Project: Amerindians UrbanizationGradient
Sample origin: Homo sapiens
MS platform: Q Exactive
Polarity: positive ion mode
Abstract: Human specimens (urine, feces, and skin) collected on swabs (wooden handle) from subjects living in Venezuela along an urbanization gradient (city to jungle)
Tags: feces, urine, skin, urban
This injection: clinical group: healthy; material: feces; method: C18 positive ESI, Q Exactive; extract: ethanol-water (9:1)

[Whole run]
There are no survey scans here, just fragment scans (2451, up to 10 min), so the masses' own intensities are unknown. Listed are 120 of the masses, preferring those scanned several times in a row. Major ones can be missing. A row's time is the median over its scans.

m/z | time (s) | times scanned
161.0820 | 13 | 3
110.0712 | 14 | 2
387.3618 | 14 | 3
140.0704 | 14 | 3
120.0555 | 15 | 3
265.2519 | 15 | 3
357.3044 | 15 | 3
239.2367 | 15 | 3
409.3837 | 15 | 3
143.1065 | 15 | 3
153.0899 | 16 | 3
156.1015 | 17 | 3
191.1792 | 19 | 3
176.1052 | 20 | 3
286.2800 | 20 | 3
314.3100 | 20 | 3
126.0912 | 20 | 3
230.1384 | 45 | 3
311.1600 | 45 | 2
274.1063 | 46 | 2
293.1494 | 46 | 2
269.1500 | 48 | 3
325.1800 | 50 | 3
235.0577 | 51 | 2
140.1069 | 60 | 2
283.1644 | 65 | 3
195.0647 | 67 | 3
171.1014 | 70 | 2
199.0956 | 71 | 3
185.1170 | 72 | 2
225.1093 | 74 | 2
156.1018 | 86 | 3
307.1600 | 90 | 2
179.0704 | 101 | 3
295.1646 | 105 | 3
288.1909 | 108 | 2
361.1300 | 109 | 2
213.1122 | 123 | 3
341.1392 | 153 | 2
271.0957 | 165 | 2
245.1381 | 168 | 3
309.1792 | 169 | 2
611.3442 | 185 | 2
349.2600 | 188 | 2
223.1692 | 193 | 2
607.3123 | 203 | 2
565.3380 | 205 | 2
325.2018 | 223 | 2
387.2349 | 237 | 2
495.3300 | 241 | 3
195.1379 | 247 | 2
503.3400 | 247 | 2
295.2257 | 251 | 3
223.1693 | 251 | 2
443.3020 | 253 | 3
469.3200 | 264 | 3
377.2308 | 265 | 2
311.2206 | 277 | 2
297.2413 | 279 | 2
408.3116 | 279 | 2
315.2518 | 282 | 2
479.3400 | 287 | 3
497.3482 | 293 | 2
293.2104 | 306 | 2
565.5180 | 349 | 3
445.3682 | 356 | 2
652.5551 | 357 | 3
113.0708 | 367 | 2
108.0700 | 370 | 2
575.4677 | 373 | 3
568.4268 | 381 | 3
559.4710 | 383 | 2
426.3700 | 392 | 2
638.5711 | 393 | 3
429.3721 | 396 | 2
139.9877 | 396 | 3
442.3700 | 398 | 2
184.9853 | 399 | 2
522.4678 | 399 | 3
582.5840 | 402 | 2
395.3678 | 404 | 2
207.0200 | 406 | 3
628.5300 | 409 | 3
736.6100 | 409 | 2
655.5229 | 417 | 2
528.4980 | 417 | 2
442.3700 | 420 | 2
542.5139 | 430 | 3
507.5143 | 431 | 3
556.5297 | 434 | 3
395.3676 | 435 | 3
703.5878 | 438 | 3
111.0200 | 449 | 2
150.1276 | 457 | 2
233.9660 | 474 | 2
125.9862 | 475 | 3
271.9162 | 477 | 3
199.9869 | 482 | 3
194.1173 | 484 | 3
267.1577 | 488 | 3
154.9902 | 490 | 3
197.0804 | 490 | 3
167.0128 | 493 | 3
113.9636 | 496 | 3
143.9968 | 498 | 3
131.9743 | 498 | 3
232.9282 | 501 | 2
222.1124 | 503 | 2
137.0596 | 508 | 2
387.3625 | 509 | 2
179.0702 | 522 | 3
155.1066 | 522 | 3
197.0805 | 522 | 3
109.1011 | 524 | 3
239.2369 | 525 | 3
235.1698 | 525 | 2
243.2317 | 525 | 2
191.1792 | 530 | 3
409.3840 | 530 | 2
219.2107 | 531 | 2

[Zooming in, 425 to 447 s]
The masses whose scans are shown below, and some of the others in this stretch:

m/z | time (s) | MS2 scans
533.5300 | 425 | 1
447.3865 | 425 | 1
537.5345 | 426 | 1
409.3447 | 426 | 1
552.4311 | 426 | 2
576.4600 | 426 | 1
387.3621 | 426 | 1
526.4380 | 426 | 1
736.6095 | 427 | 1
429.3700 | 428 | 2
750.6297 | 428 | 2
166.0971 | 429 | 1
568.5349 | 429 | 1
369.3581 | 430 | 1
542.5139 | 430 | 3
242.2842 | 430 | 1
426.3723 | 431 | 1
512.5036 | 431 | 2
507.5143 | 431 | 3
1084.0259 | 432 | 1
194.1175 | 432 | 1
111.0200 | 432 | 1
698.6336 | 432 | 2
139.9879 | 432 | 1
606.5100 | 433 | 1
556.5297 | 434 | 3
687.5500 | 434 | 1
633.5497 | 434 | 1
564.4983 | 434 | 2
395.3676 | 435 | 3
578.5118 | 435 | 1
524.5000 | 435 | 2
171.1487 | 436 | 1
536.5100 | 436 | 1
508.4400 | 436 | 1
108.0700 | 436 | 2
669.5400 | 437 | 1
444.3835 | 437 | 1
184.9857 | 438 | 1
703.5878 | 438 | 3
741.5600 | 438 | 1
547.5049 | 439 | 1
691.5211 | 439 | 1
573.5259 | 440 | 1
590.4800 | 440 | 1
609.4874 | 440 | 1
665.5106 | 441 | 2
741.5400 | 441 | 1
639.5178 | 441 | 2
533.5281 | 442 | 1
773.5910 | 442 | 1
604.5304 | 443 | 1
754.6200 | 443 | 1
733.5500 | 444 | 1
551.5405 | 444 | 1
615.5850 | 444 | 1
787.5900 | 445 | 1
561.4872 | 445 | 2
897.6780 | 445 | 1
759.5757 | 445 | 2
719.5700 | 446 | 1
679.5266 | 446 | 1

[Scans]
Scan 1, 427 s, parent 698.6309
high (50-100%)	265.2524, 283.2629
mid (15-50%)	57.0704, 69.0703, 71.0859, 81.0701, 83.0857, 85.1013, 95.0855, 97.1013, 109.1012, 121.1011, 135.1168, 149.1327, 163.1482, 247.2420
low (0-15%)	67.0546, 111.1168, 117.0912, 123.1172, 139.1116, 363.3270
Ranked ion formulas (unconfirmed): C42H84NO6+, score 0.62. The first would be C42H80O6 as [M+NH4]+. Under C42H84NO6+: assigned product ions: 363.3270 C24H43O2+, 283.2629 C18H35O2+, 265.2524 C18H33O+, 247.2420 C18H31+, 163.1482 C12H19+, 149.1327 C11H17+, 139.1116 C9H15O+, 123.1172 C9H15+, 117.0912 C6H13O2+, 111.1168 C8H15+, 109.1012 C8H13+, 97.1013 C7H13+, 95.0855 C7H11+, 85.1013 C6H13+, 83.0857 C6H11+, 81.0701 C6H9+, 71.0859 C5H11+, 69.0703 C5H9+, 67.0546 C5H7+, 57.0704 C4H9+.

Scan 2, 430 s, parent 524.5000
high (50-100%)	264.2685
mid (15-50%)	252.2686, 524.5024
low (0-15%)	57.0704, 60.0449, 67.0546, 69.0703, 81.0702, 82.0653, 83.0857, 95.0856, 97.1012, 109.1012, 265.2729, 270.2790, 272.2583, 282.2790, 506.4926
Level 3: Cer 18:1;O2/15:0 | C33H65NO3 | [M+H]+. Double-bond positions are not determined.
Fragment ions: 60.0449 = C2H6NO+; 81.0702 = C6H9+; 95.0856 = C7H11+; 252.2686 = C17H34N+; 264.2685 = C18H34N+; 270.2790 = C17H36NO+; 272.2583 = C16H34NO2+; 282.2790 = C18H36NO+; 506.4926 = C33H64NO2+ (H2O lost); 524.5024 = C33H66NO3+ precursor

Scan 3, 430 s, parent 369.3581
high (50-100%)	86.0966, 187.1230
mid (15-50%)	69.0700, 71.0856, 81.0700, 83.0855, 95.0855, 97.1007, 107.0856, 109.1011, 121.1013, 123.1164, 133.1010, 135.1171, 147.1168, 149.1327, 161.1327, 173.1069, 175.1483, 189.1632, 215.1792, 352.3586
Small ions: 161.1327 C12H17+, 149.1327 C11H17+, 147.1168 C11H15+, 123.1164 C9H15+, 109.1011 C8H13+, 107.0856 C8H11+, 97.1007 C7H13+, 95.0855 C7H11+, 86.0966 C5H12N+, 83.0855 C6H11+, 81.0700 C6H9+, 71.0856 C5H11+, 69.0700 C5H9+. Ranked ion formulas (unconfirmed): C21H45N4O+, score 0.16.

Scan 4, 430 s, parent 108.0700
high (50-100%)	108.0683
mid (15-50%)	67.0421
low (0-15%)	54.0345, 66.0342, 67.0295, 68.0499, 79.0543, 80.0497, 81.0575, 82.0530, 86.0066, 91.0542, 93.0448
Small ions: 93.0448 C5H5N2+, 80.0497 C5H6N+, 79.0543 C6H7+, 68.0499 C4H6N+, 67.0295 C3H3N2+, 66.0342 C4H4N+.

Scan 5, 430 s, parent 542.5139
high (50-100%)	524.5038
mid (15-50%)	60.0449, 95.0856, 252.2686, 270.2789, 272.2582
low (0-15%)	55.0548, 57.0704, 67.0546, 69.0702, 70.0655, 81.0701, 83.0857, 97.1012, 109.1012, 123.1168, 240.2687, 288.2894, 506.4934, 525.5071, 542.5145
Composition C33H68NO4+; not identified further. Likely class: Sphingolipids.
Fragment ions: 55.0548 = C4H7+; 57.0704 = C4H9+; 60.0449 = C2H6NO+; 67.0546 = C5H7+; 69.0702 = C5H9+; 70.0655 = C4H8N+; 81.0701 = C6H9+; 83.0857 = C6H11+; 95.0856 = C7H11+; 97.1012 = C7H13+; 109.1012 = C8H13+; 240.2687 = C16H34N+; 252.2686 = C17H34N+; 270.2789 = C17H36NO+; 272.2582 = C16H34NO2+; 506.4934 = C33H64NO2+ (2 H2O lost); 524.5038 = C33H66NO3+ (H2O lost); 542.5145 = C33H68NO4+ precursor

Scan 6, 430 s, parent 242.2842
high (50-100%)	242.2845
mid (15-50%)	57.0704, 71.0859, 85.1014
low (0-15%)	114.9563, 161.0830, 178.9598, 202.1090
Composition C16H36N+; not identified further. Likely class: Organonitrogen compounds.
Fragment ions: 57.0704 = C4H9+; 71.0859 = C5H11+; 85.1014 = C6H13+; 242.2845 = C16H36N+ precursor

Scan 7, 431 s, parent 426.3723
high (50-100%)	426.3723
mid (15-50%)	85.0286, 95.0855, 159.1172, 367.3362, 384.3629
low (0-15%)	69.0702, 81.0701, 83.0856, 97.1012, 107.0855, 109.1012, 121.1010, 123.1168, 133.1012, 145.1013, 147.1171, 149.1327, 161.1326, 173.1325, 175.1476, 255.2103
Best ion formula, uncertain: C29H48NO+. A better scan would help confirm this.
Fragment ions: 69.0702 = C5H9+; 81.0701 = C6H9+; 83.0856 = C6H11+; 95.0855 = C7H11+; 97.1012 = C7H13+; 107.0855 = C8H11+; 109.1012 = C8H13+; 123.1168 = C9H15+; 145.1013 = C11H13+; 147.1171 = C11H15+; 149.1327 = C11H17+; 159.1172 = C12H15+; 161.1326 = C12H17+; 173.1325 = C13H17+; 175.1476 = C13H19+; 255.2103 = C19H27+; 367.3362 = C27H43+ (C2H5NO lost); 384.3629 = C27H46N+ (C2H2O lost); 426.3723 = C29H48NO+ precursor

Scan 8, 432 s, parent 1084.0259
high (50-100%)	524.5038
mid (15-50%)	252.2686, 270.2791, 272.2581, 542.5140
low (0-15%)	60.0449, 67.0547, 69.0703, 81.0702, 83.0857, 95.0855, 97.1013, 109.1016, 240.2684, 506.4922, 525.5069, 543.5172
Best ion formula, uncertain: C66H135N2O8+. Another ion of the same compound would help confirm this. Much of the strong signal is not assigned to this ion.

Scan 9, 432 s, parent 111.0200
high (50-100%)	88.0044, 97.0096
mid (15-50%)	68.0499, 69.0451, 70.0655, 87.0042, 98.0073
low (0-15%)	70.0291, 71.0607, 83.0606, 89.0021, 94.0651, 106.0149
No confident match or formula.

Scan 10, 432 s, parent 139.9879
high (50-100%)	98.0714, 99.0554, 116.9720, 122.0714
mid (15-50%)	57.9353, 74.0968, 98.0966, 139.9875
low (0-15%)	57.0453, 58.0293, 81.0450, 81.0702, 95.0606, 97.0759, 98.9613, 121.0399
Reads as inorganic or metal-containing ion. A better scan would help confirm this.

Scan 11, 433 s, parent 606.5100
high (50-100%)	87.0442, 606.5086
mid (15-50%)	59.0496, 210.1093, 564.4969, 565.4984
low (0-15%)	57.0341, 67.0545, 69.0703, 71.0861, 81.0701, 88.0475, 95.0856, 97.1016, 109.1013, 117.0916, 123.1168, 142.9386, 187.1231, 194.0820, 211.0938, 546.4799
Small ions: 123.1168 C9H15+, 97.1016 C7H13+, 95.0856 C7H11+, 87.0442 C4H7O2+, 81.0701 C6H9+, 69.0703 C5H9+, 59.0496 C3H7O+, 57.0341 C3H5O+.

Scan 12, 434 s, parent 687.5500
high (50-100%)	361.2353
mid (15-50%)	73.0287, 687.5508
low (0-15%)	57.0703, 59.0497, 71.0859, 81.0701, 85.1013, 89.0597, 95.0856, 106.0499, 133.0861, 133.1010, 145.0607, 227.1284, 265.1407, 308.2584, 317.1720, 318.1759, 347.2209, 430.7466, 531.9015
Best ion formula, uncertain: C38H75N2O8+. Another ion of the same compound would help confirm this.
Fragment ions: 57.0703 = C4H9+; 59.0497 = C3H7O+; 71.0859 = C5H11+; 73.0287 = C3H5O2+; 81.0701 = C6H9+; 85.1013 = C6H13+; 95.0856 = C7H11+; 106.0499 = C3H8NO3+; 145.0607 = C5H9N2O3+; 265.1407 = C10H21N2O6+; 308.2584 = C19H34NO2+; 317.1720 = C14H25N2O6+; 347.2209 = C21H31O4+; 687.5508 = C38H75N2O8+ precursor

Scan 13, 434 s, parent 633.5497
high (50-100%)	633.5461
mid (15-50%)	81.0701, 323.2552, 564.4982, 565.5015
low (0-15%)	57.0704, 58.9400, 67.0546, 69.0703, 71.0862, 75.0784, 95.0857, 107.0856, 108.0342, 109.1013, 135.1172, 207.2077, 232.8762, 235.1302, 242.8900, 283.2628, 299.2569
Small ions: 109.1013 C8H13+, 107.0856 C8H11+, 95.0857 C7H11+, 81.0701 C6H9+, 71.0862 C5H11+, 69.0703 C5H9+, 67.0546 C5H7+, 57.0704 C4H9+.

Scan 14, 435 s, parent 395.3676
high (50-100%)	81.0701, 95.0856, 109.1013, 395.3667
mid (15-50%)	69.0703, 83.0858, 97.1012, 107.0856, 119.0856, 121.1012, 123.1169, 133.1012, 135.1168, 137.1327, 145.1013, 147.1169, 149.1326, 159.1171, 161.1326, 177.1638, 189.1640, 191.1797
Composition C29H47+; not identified further. Likely class: Steroids and steroid derivatives.
Fragment ions: 69.0703 = C5H9+; 81.0701 = C6H9+; 83.0858 = C6H11+; 95.0856 = C7H11+; 97.1012 = C7H13+; 107.0856 = C8H11+; 109.1013 = C8H13+; 119.0856 = C9H11+; 123.1169 = C9H15+; 137.1327 = C10H17+; 145.1013 = C11H13+; 147.1169 = C11H15+; 149.1326 = C11H17+; 159.1171 = C12H15+; 161.1326 = C12H17+; 177.1638 = C13H21+; 189.1640 = C14H21+; 191.1797 = C14H23+; 395.3667 = C29H47+ precursor

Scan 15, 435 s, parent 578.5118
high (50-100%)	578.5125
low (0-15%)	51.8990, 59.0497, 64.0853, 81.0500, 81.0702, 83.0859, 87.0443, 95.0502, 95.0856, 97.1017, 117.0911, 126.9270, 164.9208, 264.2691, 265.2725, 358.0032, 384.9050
Tentatively the lipid Cer 34:0;O3 (C34H69NO4, [M+Na]+). Another ion of the same compound would help confirm this.
Fragment ions: 59.0497 = C3H7O+; 81.0702 = C6H9+; 83.0859 = C6H11+; 87.0443 = C4H7O2+; 95.0502 = C6H7O+; 95.0856 = C7H11+; 97.1017 = C7H13+; 117.0911 = C6H13O2+; 264.2691 = C18H34N+; 578.5125 = C34H69NNaO4+ precursor

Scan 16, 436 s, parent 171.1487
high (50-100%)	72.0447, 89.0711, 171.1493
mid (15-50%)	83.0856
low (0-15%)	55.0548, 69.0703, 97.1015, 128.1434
Likely formula C9H18N2O ([M+H]+, ion C9H19N2O+).
Possible structures for C9H18N2O [M+H]+ (probability): 3-Cyclohexyl-1,1-dimethylurea, CN(C)C(=O)NC1CCCCC1 28%; none of these 72%
Fragment ions: 55.0548 = C4H7+; 69.0703 = C5H9+; 72.0447 = C3H6NO+ (C6H13N lost); 83.0856 = C6H11+ (C3H8N2O lost); 89.0711 = C3H9N2O+ (C6H10 lost); 171.1493 = C9H19N2O+ precursor

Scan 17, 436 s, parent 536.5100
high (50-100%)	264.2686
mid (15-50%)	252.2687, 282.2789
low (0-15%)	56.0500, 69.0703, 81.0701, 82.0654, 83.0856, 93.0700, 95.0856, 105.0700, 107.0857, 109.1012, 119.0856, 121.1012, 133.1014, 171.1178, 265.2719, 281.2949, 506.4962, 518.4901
Small ions: 119.0856 C9H11+, 95.0856 C7H11+, 81.0701 C6H9+.

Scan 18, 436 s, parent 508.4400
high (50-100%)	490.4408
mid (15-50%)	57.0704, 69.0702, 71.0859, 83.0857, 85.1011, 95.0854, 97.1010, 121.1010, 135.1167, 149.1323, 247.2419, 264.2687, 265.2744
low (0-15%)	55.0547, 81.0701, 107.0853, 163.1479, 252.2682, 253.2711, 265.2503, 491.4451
Small ions: 163.1479 C12H19+, 149.1323 C11H17+, 107.0853 C8H11+, 97.1010 C7H13+, 95.0854 C7H11+, 85.1011 C6H13+, 83.0857 C6H11+, 81.0701 C6H9+, 71.0859 C5H11+, 69.0702 C5H9+, 57.0704 C4H9+, 55.0547 C4H7+.

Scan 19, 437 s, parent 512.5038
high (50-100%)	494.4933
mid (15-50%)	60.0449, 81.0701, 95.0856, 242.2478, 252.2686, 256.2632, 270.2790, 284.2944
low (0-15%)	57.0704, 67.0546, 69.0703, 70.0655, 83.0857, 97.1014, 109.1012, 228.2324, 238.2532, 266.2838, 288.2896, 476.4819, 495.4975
Likely formula C32H65NO3 ([M+H]+, ion C32H66NO3+). Likely class: Sphingolipids.
Fragment ions: 57.0704 = C4H9+; 60.0449 = C2H6NO+; 67.0546 = C5H7+; 69.0703 = C5H9+; 70.0655 = C4H8N+; 81.0701 = C6H9+; 83.0857 = C6H11+; 95.0856 = C7H11+; 97.1014 = C7H13+; 109.1012 = C8H13+; 228.2324 = C14H30NO+; 238.2532 = C16H32N+; 242.2478 = C15H32NO+; 252.2686 = C17H34N+; 256.2632 = C16H34NO+; 266.2838 = C18H36N+; 270.2790 = C17H36NO+; 284.2944 = C18H38NO+; 288.2896 = C17H38NO2+; 476.4819 = C32H62NO+ (2 H2O lost); 494.4933 = C32H64NO2+ (H2O lost)

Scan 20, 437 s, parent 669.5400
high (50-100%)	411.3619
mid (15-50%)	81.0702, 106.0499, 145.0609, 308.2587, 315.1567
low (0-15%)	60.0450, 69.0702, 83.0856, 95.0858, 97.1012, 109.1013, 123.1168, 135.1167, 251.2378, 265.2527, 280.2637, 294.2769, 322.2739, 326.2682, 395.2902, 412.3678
Composition C38H73N2O7+; not identified further.
Fragment ions: 60.0450 = C2H6NO+; 69.0702 = C5H9+; 81.0702 = C6H9+; 83.0856 = C6H11+; 95.0858 = C7H11+; 97.1012 = C7H13+; 106.0499 = C3H8NO3+; 109.1013 = C8H13+; 123.1168 = C9H15+; 145.0609 = C5H9N2O3+; 251.2378 = C17H31O+; 265.2527 = C18H33O+; 280.2637 = C18H34NO+; 308.2587 = C19H34NO2+; 315.1567 = C14H23N2O6+; 322.2739 = C20H36NO2+; 326.2682 = C19H36NO3+; 395.2902 = C22H39N2O4+

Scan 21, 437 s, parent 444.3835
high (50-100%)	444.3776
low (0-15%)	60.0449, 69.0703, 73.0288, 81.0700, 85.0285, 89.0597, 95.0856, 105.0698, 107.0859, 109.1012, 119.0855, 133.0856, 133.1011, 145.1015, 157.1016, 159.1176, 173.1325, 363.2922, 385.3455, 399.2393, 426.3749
Neutral losses: H2O to 426.3749. Small ions: 173.1325 C13H17+, 159.1176 C12H15+, 157.1016 C12H13+, 145.1015 C11H13+, 119.0855 C9H11+, 109.1012 C8H13+, 107.0859 C8H11+, 105.0698 C8H9+, 95.0856 C7H11+, 89.0597 C4H9O2+, 85.0285 C4H5O2+, 81.0700 C6H9+, 73.0288 C3H5O2+, 69.0703 C5H9+, 60.0449 C2H6NO+.

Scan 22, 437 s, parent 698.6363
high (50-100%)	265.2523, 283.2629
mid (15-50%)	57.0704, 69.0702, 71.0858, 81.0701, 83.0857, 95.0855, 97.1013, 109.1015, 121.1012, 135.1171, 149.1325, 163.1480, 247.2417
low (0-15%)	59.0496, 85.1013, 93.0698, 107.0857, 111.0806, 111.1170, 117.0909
Small ions: 163.1480 C12H19+, 149.1325 C11H17+, 111.1170 C8H15+, 109.1015 C8H13+, 107.0857 C8H11+, 97.1013 C7H13+, 95.0855 C7H11+, 93.0698 C7H9+, 85.1013 C6H13+, 83.0857 C6H11+, 81.0701 C6H9+, 71.0858 C5H11+, 69.0702 C5H9+, 59.0496 C3H7O+, 57.0704 C4H9+. Ranked ion formulas (unconfirmed): C41H84N3O5+, score 0.13.

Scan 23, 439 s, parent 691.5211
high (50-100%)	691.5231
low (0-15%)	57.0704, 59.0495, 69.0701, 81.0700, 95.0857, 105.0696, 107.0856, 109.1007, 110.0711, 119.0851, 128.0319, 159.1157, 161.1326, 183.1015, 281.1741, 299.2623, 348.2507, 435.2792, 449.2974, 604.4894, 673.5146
Tentatively CCCCCCCCCCCCCCCCC(=O)OC(CCCCCCCC)CCCCCCC(=O)NCC(=O)NC(CO)C(=O)O or a related isomer (C38H72N2O7, [M+Na]+). Another ion of the same compound would help confirm this.
Fragment ions: 57.0704 = C4H9+; 59.0495 = C3H7O+; 69.0701 = C5H9+; 81.0700 = C6H9+; 95.0857 = C7H11+; 105.0696 = C8H9+; 107.0856 = C8H11+; 109.1007 = C8H13+; 119.0851 = C9H11+; 128.0319 = C3H7NNaO3+; 161.1326 = C12H17+; 183.1015 = C10H15O3+; 299.2623 = C21H33N+•; 348.2507 = C19H35NNaO3+; 449.2974 = C23H42N2NaO5+; 604.4894 = C35H67NNaO5+ (C3H5NO2 lost); 673.5146 = C38H70N2NaO6+ (H2O lost); 691.5231 = C38H72N2NaO7+ precursor

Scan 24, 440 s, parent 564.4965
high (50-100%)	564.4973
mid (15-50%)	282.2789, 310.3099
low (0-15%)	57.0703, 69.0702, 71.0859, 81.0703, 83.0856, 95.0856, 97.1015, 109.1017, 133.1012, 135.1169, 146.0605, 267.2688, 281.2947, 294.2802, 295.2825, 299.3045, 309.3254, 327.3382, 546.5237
[M+Na]+ of Cer 33:0;O3, C33H67NO4. Another ion of the same compound would help confirm this.
Fragment ions: 57.0703 = C4H9+; 69.0702 = C5H9+; 71.0859 = C5H11+; 81.0703 = C6H9+; 83.0856 = C6H11+; 95.0856 = C7H11+; 97.1015 = C7H13+; 109.1017 = C8H13+; 267.2688 = C18H35O+; 282.2789 = C18H36NO+; 294.2802 = C19H36NO+; 310.3099 = C20H40NO+; 564.4973 = C33H67NNaO4+ precursor

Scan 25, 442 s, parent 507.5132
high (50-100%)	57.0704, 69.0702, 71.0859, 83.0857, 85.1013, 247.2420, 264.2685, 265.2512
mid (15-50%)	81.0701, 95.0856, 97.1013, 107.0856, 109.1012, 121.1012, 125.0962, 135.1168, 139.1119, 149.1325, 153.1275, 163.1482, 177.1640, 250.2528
Ranked ion formulas (unconfirmed): C34H67O2+, score 0.69. Under C34H67O2+: peaks explained: 265.2512 C18H33O+, 247.2420 C18H31+, 177.1640 C13H21+, 163.1482 C12H19+, 153.1275 C10H17O+, 149.1325 C11H17+, 139.1119 C9H15O+, 125.0962 C8H13O+, 109.1012 C8H13+, 107.0856 C8H11+, 97.1013 C7H13+, 95.0856 C7H11+, 85.1013 C6H13+, 83.0857 C6H11+, 81.0701 C6H9+, 71.0859 C5H11+, 69.0702 C5H9+, 57.0704 C4H9+.

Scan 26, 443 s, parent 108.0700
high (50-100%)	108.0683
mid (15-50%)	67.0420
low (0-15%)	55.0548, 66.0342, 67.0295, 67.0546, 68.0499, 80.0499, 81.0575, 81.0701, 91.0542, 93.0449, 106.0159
Small ions: 80.0499 C5H6N+, 68.0499 C4H6N+, 67.0546 C5H7+, 67.0295 C3H3N2+, 66.0342 C4H4N+.

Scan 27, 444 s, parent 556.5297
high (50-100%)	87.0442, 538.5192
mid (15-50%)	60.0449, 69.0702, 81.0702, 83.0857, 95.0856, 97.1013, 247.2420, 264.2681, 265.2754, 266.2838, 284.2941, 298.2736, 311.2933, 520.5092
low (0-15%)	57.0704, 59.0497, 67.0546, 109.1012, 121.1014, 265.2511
Appears at about the same time as scan 15, and the two masses fit one molecule, C34H69NO4, as [M+Na]+ there and [M+H]+ here. That would make the ion C34H70NO4+.
Fragment ions: 57.0704 = C4H9+; 59.0497 = C3H7O+; 60.0449 = C2H6NO+; 67.0546 = C5H7+; 69.0702 = C5H9+; 81.0702 = C6H9+; 83.0857 = C6H11+; 87.0442 = C4H7O2+; 95.0856 = C7H11+; 97.1013 = C7H13+; 109.1012 = C8H13+; 247.2420 = C18H31+; 264.2681 = C18H34N+; 265.2511 = C18H33O+; 266.2838 = C18H36N+; 284.2941 = C18H38NO+; 298.2736 = C18H36NO2+; 311.2933 = C20H39O2+; 520.5092 = C34H66NO2+ (2 H2O lost); 538.5192 = C34H68NO3+ (H2O lost)

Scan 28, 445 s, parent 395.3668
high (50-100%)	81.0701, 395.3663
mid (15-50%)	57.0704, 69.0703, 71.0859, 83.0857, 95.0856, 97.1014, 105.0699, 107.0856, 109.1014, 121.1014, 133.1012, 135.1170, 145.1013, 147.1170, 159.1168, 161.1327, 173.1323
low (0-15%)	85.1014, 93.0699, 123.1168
Likely formula C29H50O2 ([M+H-2H2O]+, ion C29H47+). Likely class: Steroids and steroid derivatives.
Fragment ions: 57.0704 = C4H9+; 69.0703 = C5H9+; 71.0859 = C5H11+; 81.0701 = C6H9+; 83.0857 = C6H11+; 85.1014 = C6H13+; 93.0699 = C7H9+; 95.0856 = C7H11+; 97.1014 = C7H13+; 105.0699 = C8H9+; 107.0856 = C8H11+; 109.1014 = C8H13+; 123.1168 = C9H15+; 145.1013 = C11H13+; 147.1170 = C11H15+; 159.1168 = C12H15+; 161.1327 = C12H17+; 173.1323 = C13H17+; 395.3663 = C29H47+ precursor

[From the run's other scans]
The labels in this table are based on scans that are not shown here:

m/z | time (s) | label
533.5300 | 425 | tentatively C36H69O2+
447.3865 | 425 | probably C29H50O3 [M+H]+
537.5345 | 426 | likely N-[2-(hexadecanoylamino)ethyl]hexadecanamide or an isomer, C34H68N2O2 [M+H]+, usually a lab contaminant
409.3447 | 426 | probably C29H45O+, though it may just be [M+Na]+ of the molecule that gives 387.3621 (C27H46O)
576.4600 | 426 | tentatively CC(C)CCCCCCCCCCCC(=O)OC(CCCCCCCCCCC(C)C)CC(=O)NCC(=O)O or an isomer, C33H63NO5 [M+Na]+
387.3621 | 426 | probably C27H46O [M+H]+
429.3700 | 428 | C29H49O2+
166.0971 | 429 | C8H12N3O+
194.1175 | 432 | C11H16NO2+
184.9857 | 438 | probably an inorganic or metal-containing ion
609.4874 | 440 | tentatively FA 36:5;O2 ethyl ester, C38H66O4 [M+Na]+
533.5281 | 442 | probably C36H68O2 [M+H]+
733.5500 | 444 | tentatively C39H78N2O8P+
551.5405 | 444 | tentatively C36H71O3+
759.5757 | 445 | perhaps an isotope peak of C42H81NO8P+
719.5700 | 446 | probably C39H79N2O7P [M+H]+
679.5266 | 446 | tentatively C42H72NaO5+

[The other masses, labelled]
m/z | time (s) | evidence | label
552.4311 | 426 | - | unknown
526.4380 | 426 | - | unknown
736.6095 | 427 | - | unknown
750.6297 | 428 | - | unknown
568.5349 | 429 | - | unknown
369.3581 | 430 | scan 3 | unknown
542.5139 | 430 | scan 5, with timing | probably [M+H]+ of the molecule that gives 564.4983 (likely Cer 33:0;O3)
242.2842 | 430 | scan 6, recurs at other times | C16H36N+ (perhaps background, or a peak's tail)
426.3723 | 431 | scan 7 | tentatively C29H48NO+
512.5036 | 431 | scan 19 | probably C32H65NO3 [M+H]+
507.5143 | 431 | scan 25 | unknown
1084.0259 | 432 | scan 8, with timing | probably [2M+H]+ of the molecule that gives 564.4983 (likely Cer 33:0;O3)
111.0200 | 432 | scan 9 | unknown
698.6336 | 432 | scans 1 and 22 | unknown
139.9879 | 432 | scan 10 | probably an inorganic or metal-containing ion
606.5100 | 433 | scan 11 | unknown
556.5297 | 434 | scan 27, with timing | probably [M+H]+ of the molecule that gives 578.5118 (tentatively Cer 34:0;O3)
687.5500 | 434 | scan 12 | tentatively C38H75N2O8+
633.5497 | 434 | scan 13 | unknown
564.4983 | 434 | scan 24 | likely Cer 33:0;O3, C33H67NO4 [M+Na]+
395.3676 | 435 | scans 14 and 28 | probably C29H50O2 [M+H-2H2O]+
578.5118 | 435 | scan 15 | tentatively Cer 34:0;O3, C34H69NO4 [M+Na]+
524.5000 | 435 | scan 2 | Cer 18:1;O2/15:0, C33H65NO3 [M+H]+
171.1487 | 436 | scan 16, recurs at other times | probably C9H18N2O [M+H]+ (perhaps background, or a peak's tail)
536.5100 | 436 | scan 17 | unknown
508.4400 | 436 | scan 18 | unknown
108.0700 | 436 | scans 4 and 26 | unknown
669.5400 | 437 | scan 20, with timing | probably [M+H]+ of the molecule that gives 691.5211 (C38H72N2O7)
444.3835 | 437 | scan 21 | unknown
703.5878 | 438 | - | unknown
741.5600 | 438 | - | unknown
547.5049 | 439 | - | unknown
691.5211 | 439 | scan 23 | tentatively CCCCCCCCCCCCCCCCC(=O)OC(CCCCCCCC)CCCCCCC(=O)NCC(=O)NC(CO)C(=O)O or an isomer, C38H72N2O7 [M+Na]+
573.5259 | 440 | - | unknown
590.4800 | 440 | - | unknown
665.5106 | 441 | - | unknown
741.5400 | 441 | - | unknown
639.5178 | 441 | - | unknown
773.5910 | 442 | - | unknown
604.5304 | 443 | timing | probably [M+NH4]+ of the molecule that gives 609.4874 (tentatively FA 36:5;O2 ethyl ester)
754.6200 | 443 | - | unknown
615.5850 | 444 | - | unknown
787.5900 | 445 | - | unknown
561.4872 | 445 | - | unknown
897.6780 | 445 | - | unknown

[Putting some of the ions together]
- At 434 s, 3 masses probably come from one molecule, likely Cer 33:0;O3 (C33H67NO4): 564.4983 [M+Na]+, 542.5139 [M+H]+ and 1084.0259 [2M+H]+.
- At 435 s, 2 masses probably come from one molecule, tentatively Cer 34:0;O3 (C34H69NO4): 578.5118 [M+Na]+ and 556.5297 [M+H]+.
- At 439 s, 2 masses probably come from one molecule, tentatively CCCCCCCCCCCCCCCCC(=O)OC(CCCCCCCC)CCCCCCC(=O)NCC(=O)NC(CO)C(=O)O or an isomer (C38H72N2O7): 691.5211 [M+Na]+ and 669.5400 [M+H]+.
- At 440 s, 2 masses probably come from one molecule, tentatively FA 36:5;O2 ethyl ester (C38H66O4): 609.4874 [M+Na]+ and 604.5304 [M+NH4]+.